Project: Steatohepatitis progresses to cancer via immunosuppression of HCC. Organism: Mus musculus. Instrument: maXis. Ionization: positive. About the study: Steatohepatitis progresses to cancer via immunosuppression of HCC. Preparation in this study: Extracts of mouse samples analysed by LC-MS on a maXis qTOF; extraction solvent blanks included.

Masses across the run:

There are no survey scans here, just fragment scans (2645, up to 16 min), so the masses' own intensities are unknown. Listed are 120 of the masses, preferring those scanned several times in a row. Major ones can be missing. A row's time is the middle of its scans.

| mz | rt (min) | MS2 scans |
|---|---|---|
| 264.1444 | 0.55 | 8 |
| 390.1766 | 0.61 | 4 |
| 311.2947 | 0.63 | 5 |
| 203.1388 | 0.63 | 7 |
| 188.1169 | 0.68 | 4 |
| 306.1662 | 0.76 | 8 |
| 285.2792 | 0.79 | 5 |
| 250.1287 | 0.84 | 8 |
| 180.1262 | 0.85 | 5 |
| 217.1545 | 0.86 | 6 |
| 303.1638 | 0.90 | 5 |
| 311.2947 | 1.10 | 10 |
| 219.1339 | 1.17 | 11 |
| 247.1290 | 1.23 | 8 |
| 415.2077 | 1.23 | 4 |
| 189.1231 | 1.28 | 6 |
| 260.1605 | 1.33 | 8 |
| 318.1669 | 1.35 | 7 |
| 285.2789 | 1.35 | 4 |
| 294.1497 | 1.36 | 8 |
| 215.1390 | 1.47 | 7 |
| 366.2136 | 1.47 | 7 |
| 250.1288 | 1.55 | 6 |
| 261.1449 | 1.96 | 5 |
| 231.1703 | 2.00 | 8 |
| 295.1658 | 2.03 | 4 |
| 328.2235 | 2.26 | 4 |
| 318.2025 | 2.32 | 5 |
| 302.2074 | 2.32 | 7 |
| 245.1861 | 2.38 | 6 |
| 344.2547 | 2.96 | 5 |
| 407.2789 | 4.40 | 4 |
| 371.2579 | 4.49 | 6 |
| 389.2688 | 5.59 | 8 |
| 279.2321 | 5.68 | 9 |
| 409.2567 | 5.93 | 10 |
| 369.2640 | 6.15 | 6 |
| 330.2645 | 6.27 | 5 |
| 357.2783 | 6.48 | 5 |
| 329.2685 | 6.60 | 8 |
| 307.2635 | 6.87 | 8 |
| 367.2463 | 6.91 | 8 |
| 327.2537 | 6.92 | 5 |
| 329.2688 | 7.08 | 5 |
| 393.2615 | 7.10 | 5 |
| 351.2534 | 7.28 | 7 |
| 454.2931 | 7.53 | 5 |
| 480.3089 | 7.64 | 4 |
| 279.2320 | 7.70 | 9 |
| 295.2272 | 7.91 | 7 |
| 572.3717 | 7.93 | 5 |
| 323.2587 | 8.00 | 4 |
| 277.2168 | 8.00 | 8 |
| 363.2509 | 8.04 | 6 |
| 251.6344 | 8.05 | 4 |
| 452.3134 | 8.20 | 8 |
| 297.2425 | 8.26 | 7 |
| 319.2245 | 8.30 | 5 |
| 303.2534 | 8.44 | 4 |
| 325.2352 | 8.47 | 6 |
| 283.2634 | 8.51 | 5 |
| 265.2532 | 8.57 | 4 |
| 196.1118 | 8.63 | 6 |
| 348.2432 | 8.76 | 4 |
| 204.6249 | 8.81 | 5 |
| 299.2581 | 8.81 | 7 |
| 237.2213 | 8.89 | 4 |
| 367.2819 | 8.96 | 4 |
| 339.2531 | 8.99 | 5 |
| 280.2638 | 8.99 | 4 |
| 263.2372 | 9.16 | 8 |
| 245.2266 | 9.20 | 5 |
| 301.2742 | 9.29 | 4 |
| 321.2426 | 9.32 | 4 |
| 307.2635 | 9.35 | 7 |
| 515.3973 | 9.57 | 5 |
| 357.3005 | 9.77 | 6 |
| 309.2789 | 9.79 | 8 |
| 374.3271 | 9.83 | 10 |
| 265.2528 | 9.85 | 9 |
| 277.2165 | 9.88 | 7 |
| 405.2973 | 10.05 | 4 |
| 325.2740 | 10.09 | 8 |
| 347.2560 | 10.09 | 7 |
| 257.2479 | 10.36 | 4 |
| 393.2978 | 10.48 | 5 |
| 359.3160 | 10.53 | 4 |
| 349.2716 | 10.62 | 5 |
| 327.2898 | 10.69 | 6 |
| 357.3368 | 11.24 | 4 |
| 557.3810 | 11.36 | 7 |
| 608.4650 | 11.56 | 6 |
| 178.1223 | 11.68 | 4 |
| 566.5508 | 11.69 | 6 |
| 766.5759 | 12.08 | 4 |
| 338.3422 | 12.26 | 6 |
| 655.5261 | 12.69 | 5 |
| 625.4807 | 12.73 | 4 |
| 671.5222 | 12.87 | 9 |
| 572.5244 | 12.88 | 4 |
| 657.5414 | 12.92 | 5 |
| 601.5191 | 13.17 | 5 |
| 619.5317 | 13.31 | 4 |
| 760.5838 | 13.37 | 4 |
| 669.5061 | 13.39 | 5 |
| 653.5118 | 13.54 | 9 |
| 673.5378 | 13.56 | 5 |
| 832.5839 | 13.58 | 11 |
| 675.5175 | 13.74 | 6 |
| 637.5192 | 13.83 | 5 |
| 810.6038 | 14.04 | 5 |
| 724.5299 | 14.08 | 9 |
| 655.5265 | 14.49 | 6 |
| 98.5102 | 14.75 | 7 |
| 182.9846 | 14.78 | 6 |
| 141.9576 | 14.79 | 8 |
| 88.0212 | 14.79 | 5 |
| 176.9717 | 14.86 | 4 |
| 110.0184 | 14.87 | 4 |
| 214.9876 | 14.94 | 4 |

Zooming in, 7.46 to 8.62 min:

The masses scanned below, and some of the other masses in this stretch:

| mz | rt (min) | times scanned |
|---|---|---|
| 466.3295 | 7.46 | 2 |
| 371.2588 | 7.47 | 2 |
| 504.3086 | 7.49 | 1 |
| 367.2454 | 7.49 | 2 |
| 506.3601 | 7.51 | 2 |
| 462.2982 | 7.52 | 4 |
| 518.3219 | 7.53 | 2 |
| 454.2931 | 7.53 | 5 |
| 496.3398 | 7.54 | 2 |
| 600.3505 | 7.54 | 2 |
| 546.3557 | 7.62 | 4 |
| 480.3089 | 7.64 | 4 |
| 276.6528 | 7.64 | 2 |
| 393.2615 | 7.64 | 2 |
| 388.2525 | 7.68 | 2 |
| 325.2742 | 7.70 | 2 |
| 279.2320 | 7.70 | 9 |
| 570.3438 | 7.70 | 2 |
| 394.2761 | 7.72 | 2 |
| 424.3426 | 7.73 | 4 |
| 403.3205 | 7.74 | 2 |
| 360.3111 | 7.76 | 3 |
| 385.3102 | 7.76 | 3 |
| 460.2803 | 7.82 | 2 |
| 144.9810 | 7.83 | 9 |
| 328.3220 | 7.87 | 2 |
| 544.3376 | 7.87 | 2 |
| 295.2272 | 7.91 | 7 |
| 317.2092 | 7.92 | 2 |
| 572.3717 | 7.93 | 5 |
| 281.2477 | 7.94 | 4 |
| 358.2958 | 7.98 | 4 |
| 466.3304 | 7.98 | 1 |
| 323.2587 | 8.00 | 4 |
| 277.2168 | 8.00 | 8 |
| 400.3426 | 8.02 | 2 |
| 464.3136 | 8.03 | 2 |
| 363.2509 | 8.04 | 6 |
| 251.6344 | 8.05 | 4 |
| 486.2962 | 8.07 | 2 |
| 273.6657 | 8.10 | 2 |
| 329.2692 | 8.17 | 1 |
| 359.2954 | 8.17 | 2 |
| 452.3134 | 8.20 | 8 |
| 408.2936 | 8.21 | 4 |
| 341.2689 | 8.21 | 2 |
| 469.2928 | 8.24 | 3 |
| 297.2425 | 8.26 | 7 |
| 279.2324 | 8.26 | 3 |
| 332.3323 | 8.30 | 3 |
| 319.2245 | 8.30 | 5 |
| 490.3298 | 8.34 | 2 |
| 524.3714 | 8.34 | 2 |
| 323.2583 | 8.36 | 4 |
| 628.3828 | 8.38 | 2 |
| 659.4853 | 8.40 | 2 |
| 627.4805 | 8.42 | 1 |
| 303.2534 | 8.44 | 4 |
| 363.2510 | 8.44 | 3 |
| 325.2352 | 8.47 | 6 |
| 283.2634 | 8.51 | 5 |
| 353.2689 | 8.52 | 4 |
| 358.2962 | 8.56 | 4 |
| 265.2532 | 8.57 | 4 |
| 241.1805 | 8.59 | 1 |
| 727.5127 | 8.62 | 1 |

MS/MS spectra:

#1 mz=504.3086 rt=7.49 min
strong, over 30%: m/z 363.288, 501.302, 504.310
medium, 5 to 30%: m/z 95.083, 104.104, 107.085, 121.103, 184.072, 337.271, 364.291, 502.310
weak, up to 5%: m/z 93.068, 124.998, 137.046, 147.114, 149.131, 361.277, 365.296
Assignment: Composition C25H47NO7P+; not identified further. Estimated probability 1.00. Likely class: Glycerophospholipids.
Assigned peaks: 504.310 C25H47NO7P+ precursor; 363.288 C23H39O3+; 337.271 C21H37O3+; 184.072 C5H15NO4P+; 124.998 C2H6O4P+; 107.085 C8H11+

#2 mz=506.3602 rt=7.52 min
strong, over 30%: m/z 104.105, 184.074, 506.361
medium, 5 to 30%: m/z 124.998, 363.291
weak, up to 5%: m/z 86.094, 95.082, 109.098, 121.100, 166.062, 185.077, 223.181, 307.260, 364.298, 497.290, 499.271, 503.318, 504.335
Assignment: Composition C26H53NO6P+; not identified further. This scan alone may not settle the call.

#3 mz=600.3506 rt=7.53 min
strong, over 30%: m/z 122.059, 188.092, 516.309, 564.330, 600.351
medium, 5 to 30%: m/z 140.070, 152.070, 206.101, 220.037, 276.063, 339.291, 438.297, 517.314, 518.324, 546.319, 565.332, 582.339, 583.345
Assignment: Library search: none. Ranked ion formulas (unconfirmed): C34H50NO8+, score 0.65. The first would be C34H49NO8 as [M+H]+. If C34H50NO8+: peaks explained: 582.339 C34H48NO7+, 564.330 C34H46NO6+, 546.319 C34H44NO5+, 518.324 C33H44NO4+, 516.309 C33H42NO4+, 438.297 C28H40NO3+, 276.063 C17H10NO3+, 206.101 C8H16NO5+, 188.092 C8H14NO4+, 152.070 C8H10NO2+, 140.070 C7H10NO2+, 122.059 C7H8NO+. Neutral losses: H2O to 582.339, 3 H2O to 546.319.

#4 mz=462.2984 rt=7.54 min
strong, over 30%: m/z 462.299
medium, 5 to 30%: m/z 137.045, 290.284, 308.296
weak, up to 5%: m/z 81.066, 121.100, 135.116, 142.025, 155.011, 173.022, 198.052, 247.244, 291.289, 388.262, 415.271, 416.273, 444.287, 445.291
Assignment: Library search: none. Formula: undetermined. Neutral losses: H2O to 444.287. Low-mass fragments fit 135.116 C10H15+, 121.100 C9H13+.

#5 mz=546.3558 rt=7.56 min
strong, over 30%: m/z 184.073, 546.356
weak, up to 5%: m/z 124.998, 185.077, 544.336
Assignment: Likely formula C28H52NO7P ([M+H]+, ion C28H53NO7P+). Estimated probability 0.81. Likely class: Glycerophospholipids.
Assigned peaks: 546.356 C28H53NO7P+ precursor; 184.073 C5H15NO4P+

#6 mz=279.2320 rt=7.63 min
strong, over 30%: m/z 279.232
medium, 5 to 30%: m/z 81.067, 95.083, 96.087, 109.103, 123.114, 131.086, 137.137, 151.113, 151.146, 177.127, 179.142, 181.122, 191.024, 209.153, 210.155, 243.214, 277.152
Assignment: Composition C18H31O2+; not identified further.

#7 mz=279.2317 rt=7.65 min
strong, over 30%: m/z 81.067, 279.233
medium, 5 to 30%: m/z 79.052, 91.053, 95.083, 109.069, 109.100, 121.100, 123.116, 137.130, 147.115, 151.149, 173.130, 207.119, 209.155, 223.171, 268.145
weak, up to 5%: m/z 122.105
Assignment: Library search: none. Formula: undetermined. Low-mass fragments fit 123.116 C9H15+, 121.100 C9H13+, 109.100 C8H13+, 91.053 C7H7+. Often a marker: 91.053 (benzyl or tropylium); isomers are possible.

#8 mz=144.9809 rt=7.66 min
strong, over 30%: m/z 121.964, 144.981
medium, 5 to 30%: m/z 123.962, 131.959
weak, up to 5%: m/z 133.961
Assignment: Reads as inorganic or metal-containing ion. Estimated probability 0.80.

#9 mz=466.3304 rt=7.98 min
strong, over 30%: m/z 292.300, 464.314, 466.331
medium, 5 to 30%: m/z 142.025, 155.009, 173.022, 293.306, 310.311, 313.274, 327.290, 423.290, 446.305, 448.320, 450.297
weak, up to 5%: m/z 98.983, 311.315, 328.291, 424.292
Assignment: Level 4: C30H43NO3 | [M+H]+.
Assigned peaks: 466.331 C30H44NO3+ precursor; 450.297 C29H40NO3+ loss of CH4; 448.320 C30H42NO2+ loss of H2O; 327.290 C23H37N+•; 313.274 C19H37O3+; 292.300 C20H38N+

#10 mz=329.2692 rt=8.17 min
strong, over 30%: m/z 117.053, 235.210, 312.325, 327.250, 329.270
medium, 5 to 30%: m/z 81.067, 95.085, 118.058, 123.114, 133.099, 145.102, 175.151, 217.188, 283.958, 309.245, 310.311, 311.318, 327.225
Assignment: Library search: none. Formula: undetermined. Low-mass fragments fit 117.053 C5H9O3+, 95.085 C7H11+.

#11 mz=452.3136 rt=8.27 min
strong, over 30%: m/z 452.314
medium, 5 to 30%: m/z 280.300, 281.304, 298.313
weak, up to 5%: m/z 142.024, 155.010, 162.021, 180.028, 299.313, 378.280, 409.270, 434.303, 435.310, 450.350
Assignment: Tentatively the lipid LPE O-17:1 (C22H46NO6P, [M+H]+). Estimated probability 0.62.
Assigned peaks: 452.314 C22H47NO6P+ precursor; 434.303 C22H45NO5P+ loss of H2O; 409.270 C20H42O6P+ loss of C2H5N; 280.300 C19H38N+; 155.010 C3H8O5P+

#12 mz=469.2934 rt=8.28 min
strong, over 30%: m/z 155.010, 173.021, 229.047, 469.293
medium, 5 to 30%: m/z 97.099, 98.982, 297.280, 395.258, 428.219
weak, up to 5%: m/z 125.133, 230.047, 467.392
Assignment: Tentatively the lipid LPG O-16:1 (C22H45O8P, [M+H]+). This scan alone may not settle the call. Estimated probability 0.54.
Assigned peaks: 469.293 C22H46O8P+ precursor; 229.047 C6H14O7P+; 173.021 C3H10O6P+; 155.010 C3H8O5P+

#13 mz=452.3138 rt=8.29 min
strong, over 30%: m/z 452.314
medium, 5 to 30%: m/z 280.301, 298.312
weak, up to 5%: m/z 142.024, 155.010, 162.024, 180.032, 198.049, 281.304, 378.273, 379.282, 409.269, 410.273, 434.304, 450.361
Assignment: Best ion formula, uncertain: C22H47NO6P+. This scan alone may not settle the call.

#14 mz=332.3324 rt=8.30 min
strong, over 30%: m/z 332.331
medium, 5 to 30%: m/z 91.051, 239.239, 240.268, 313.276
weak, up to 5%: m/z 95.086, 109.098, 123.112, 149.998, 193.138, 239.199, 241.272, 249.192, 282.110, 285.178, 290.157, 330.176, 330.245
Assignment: [M]+ of C23H42N; a weak lead is Benzyl-dimethyl-tetradecylammonium, CCCCCCCCCCCCCC[N+](C)(C)Cc1ccccc1 or something close to it.

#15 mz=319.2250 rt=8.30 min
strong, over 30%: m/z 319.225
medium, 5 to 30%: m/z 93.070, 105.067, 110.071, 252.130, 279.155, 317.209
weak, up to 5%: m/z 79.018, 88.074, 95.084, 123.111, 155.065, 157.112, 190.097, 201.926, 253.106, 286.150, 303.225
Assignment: Best ion formula, uncertain: C20H31O3+. This scan alone may not settle the call.

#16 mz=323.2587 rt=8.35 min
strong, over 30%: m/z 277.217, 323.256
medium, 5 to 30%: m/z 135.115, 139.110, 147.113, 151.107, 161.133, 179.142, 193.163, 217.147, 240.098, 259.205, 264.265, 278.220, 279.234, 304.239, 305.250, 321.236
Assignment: Composition C20H35O3+; not identified further.

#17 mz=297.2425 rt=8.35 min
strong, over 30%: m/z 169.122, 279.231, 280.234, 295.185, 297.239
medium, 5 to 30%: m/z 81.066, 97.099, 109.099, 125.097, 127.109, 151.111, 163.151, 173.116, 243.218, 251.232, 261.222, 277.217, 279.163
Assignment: Composition C18H33O3+; not identified further.

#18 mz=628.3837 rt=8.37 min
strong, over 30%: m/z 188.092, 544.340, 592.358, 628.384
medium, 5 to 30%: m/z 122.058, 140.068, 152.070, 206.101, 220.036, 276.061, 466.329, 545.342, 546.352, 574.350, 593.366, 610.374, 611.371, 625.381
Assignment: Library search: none. Ranked ion formulas (unconfirmed): C34H55NNaO8+, score 0.20. Neutral losses: 2 H2O to 592.358, 3 H2O to 574.350. Low-mass fragments fit 152.070 C8H10NO2+.

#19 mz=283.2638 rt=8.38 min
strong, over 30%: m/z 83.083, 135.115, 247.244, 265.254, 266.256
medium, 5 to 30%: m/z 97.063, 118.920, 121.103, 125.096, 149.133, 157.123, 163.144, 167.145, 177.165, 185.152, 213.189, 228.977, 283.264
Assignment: Composition C18H35O2+; not identified further. Some main peaks are unassigned, so the spectrum may be mixed.

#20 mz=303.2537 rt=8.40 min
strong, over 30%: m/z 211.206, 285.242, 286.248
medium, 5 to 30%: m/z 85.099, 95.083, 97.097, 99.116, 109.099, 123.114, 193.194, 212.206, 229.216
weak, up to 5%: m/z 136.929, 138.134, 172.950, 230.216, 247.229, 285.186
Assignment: Composition C17H35O4+; not identified further. This scan alone may not settle the call.

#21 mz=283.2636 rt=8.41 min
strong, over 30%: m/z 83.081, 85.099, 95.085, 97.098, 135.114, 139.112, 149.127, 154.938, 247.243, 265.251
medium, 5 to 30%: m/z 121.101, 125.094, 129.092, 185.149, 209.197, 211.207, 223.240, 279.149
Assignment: Composition C18H35O2+; not identified further. Some main peaks are unassigned, so the spectrum may be mixed.

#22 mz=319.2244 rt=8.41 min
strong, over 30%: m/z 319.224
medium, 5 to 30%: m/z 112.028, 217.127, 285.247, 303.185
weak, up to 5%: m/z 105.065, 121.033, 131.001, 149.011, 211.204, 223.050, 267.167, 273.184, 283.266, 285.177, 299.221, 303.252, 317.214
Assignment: Composition C18H32NaO3+; not identified further. Another ion of the same compound would help confirm this.

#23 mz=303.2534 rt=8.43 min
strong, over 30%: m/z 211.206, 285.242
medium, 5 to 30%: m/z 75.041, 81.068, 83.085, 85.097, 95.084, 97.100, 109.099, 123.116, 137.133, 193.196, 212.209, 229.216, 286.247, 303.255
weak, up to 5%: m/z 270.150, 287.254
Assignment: Composition C17H35O4+; not identified further. This scan alone may not settle the call.

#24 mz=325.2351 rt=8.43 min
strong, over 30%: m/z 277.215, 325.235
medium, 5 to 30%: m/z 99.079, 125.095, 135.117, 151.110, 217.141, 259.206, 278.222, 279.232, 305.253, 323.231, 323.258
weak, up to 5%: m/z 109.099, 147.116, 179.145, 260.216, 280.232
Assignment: Best ion formula, uncertain: C17H34NaO4+. Another ion of the same compound would help confirm this.

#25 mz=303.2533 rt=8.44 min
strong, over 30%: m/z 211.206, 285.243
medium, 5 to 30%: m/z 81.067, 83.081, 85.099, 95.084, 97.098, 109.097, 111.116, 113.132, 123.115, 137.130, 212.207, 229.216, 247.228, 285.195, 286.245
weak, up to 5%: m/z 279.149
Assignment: Composition C17H35O4+; not identified further. This scan alone may not settle the call.

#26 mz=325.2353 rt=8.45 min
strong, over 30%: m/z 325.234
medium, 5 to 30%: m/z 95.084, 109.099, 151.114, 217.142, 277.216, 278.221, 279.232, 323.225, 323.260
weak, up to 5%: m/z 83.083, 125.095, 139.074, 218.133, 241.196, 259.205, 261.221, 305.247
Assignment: Composition C17H34NaO4+; not identified further. Another ion of the same compound would help confirm this.

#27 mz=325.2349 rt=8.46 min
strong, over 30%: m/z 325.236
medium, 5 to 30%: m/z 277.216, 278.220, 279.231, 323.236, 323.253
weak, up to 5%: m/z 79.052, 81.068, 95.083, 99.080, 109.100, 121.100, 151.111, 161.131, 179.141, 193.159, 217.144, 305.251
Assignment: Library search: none. Formula: undetermined. Low-mass fragments fit 161.131 C12H17+, 121.100 C9H13+, 109.100 C8H13+.

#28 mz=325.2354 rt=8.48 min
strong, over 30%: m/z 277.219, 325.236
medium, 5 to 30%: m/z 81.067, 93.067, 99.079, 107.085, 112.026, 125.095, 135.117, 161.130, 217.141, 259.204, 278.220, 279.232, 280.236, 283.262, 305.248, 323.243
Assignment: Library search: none. Formula: undetermined. Low-mass fragments fit 107.085 C8H11+.

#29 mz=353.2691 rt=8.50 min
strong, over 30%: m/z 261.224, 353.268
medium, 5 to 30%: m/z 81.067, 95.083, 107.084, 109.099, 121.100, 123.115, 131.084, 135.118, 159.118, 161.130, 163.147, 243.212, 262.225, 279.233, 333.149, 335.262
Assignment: Composition C21H37O4+; not identified further. This scan alone may not settle the call.

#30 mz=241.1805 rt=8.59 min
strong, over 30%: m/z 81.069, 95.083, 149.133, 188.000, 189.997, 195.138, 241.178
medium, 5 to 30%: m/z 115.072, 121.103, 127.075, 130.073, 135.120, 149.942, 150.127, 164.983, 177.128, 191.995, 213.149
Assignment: Best ion formula, uncertain: C14H25O3+. Some main peaks are unassigned, so the spectrum may be mixed.

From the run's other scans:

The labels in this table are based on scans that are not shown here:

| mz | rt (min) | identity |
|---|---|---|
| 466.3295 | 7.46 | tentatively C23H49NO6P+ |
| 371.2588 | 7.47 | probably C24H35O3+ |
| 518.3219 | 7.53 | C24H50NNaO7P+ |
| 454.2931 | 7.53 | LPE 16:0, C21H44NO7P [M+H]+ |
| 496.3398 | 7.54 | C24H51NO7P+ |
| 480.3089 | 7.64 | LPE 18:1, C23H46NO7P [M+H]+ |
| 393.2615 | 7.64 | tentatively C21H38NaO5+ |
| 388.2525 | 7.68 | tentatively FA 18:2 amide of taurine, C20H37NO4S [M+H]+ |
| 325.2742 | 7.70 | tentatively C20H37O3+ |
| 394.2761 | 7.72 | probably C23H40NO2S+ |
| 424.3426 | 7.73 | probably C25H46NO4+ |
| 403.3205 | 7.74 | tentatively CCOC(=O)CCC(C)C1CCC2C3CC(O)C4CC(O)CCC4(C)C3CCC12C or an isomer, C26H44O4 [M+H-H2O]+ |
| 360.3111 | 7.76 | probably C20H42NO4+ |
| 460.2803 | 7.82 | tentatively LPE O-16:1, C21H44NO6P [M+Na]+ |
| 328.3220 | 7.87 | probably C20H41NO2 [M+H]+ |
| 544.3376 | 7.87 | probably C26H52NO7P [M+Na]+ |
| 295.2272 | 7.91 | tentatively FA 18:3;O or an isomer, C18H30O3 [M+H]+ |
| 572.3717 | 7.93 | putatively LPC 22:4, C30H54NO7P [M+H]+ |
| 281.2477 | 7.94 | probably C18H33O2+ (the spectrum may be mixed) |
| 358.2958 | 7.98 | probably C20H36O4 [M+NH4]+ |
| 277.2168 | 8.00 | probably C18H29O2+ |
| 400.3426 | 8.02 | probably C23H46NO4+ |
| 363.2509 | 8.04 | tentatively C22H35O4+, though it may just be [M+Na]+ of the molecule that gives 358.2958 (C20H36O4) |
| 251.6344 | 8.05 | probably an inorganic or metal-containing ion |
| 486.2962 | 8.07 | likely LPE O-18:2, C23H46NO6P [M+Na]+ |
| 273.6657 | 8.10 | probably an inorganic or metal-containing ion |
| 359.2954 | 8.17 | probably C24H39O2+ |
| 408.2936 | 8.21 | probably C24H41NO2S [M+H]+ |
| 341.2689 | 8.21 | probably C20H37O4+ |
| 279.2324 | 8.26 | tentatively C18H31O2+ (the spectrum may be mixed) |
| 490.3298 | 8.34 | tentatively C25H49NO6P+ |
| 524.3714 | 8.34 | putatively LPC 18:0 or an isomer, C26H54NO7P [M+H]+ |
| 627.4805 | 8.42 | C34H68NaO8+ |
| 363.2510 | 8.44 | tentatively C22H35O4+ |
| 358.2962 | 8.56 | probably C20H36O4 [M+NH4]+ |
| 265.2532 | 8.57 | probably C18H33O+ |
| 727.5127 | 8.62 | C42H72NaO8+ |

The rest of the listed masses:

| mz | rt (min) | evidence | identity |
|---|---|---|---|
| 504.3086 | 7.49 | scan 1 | C25H47NO7P+ |
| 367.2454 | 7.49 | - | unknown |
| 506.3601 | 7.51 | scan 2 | probably C26H53NO6P+ |
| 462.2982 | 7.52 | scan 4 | unknown |
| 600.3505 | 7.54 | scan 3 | unknown |
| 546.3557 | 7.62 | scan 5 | probably C28H52NO7P [M+H]+ |
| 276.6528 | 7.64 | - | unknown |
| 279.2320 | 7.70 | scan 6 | probably C18H31O2+ |
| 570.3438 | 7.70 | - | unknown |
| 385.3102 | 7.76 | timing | probably [M+H-2H2O]+ of the molecule that gives 403.3205 (C26H44O4) |
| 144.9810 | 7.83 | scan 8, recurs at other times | probably an inorganic or metal-containing ion (perhaps background, or a peak's tail) |
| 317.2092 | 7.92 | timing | probably [M+Na]+ of the molecule that gives 295.2272 (tentatively FA 18:3;O or an isomer) |
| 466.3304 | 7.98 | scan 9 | probably C30H43NO3 [M+H]+ |
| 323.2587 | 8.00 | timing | probably [M+H-H2O]+ of the molecule that gives 358.2958 (C20H36O4) |
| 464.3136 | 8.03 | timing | probably [M+H]+ of the molecule that gives 486.2962 (likely LPE O-18:2) |
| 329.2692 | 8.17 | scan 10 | unknown |
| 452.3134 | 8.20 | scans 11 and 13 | tentatively LPE O-17:1, C22H46NO6P [M+H]+ |
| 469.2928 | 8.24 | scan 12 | tentatively LPG O-16:1, C22H45O8P [M+H]+ |
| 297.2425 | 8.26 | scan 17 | probably C18H33O3+ |
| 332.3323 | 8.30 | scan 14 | tentatively Benzyl-dimethyl-tetradecylammonium or an isomer, C23H42N [M]+, usually a lab contaminant |
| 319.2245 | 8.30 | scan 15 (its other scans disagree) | tentatively C20H31O3+ |
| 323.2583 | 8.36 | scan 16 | probably C20H35O3+ |
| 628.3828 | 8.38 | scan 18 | unknown |
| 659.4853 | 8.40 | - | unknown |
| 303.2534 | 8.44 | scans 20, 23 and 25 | probably C17H35O4+ |
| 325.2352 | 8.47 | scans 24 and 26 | tentatively C17H34NaO4+ |
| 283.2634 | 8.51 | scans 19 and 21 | probably C18H35O2+ (the spectrum may be mixed) |
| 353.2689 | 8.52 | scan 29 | probably C21H37O4+ |
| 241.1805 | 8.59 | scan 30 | tentatively C14H25O3+ (the spectrum may be mixed) |

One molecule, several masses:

- At 7.74 min, 2 masses probably come from one molecule, tentatively CCOC(=O)CCC(C)C1CCC2C3CC(O)C4CC(O)CCC4(C)C3CCC12C or an isomer (C26H44O4): 403.3205 [M+H-H2O]+ and 385.3102 [M+H-2H2O]+.
- At 7.91 min, 2 masses probably come from one molecule, tentatively FA 18:3;O or an isomer (C18H30O3): 295.2272 [M+H]+ and 317.2092 [M+Na]+.
- At 7.98 min, 2 masses probably come from one molecule, C20H36O4: 358.2958 [M+NH4]+ and 323.2587 [M+H-H2O]+.
- At 8.07 min, 2 masses probably come from one molecule, likely LPE O-18:2 (C23H46NO6P): 486.2962 [M+Na]+ and 464.3136 [M+H]+.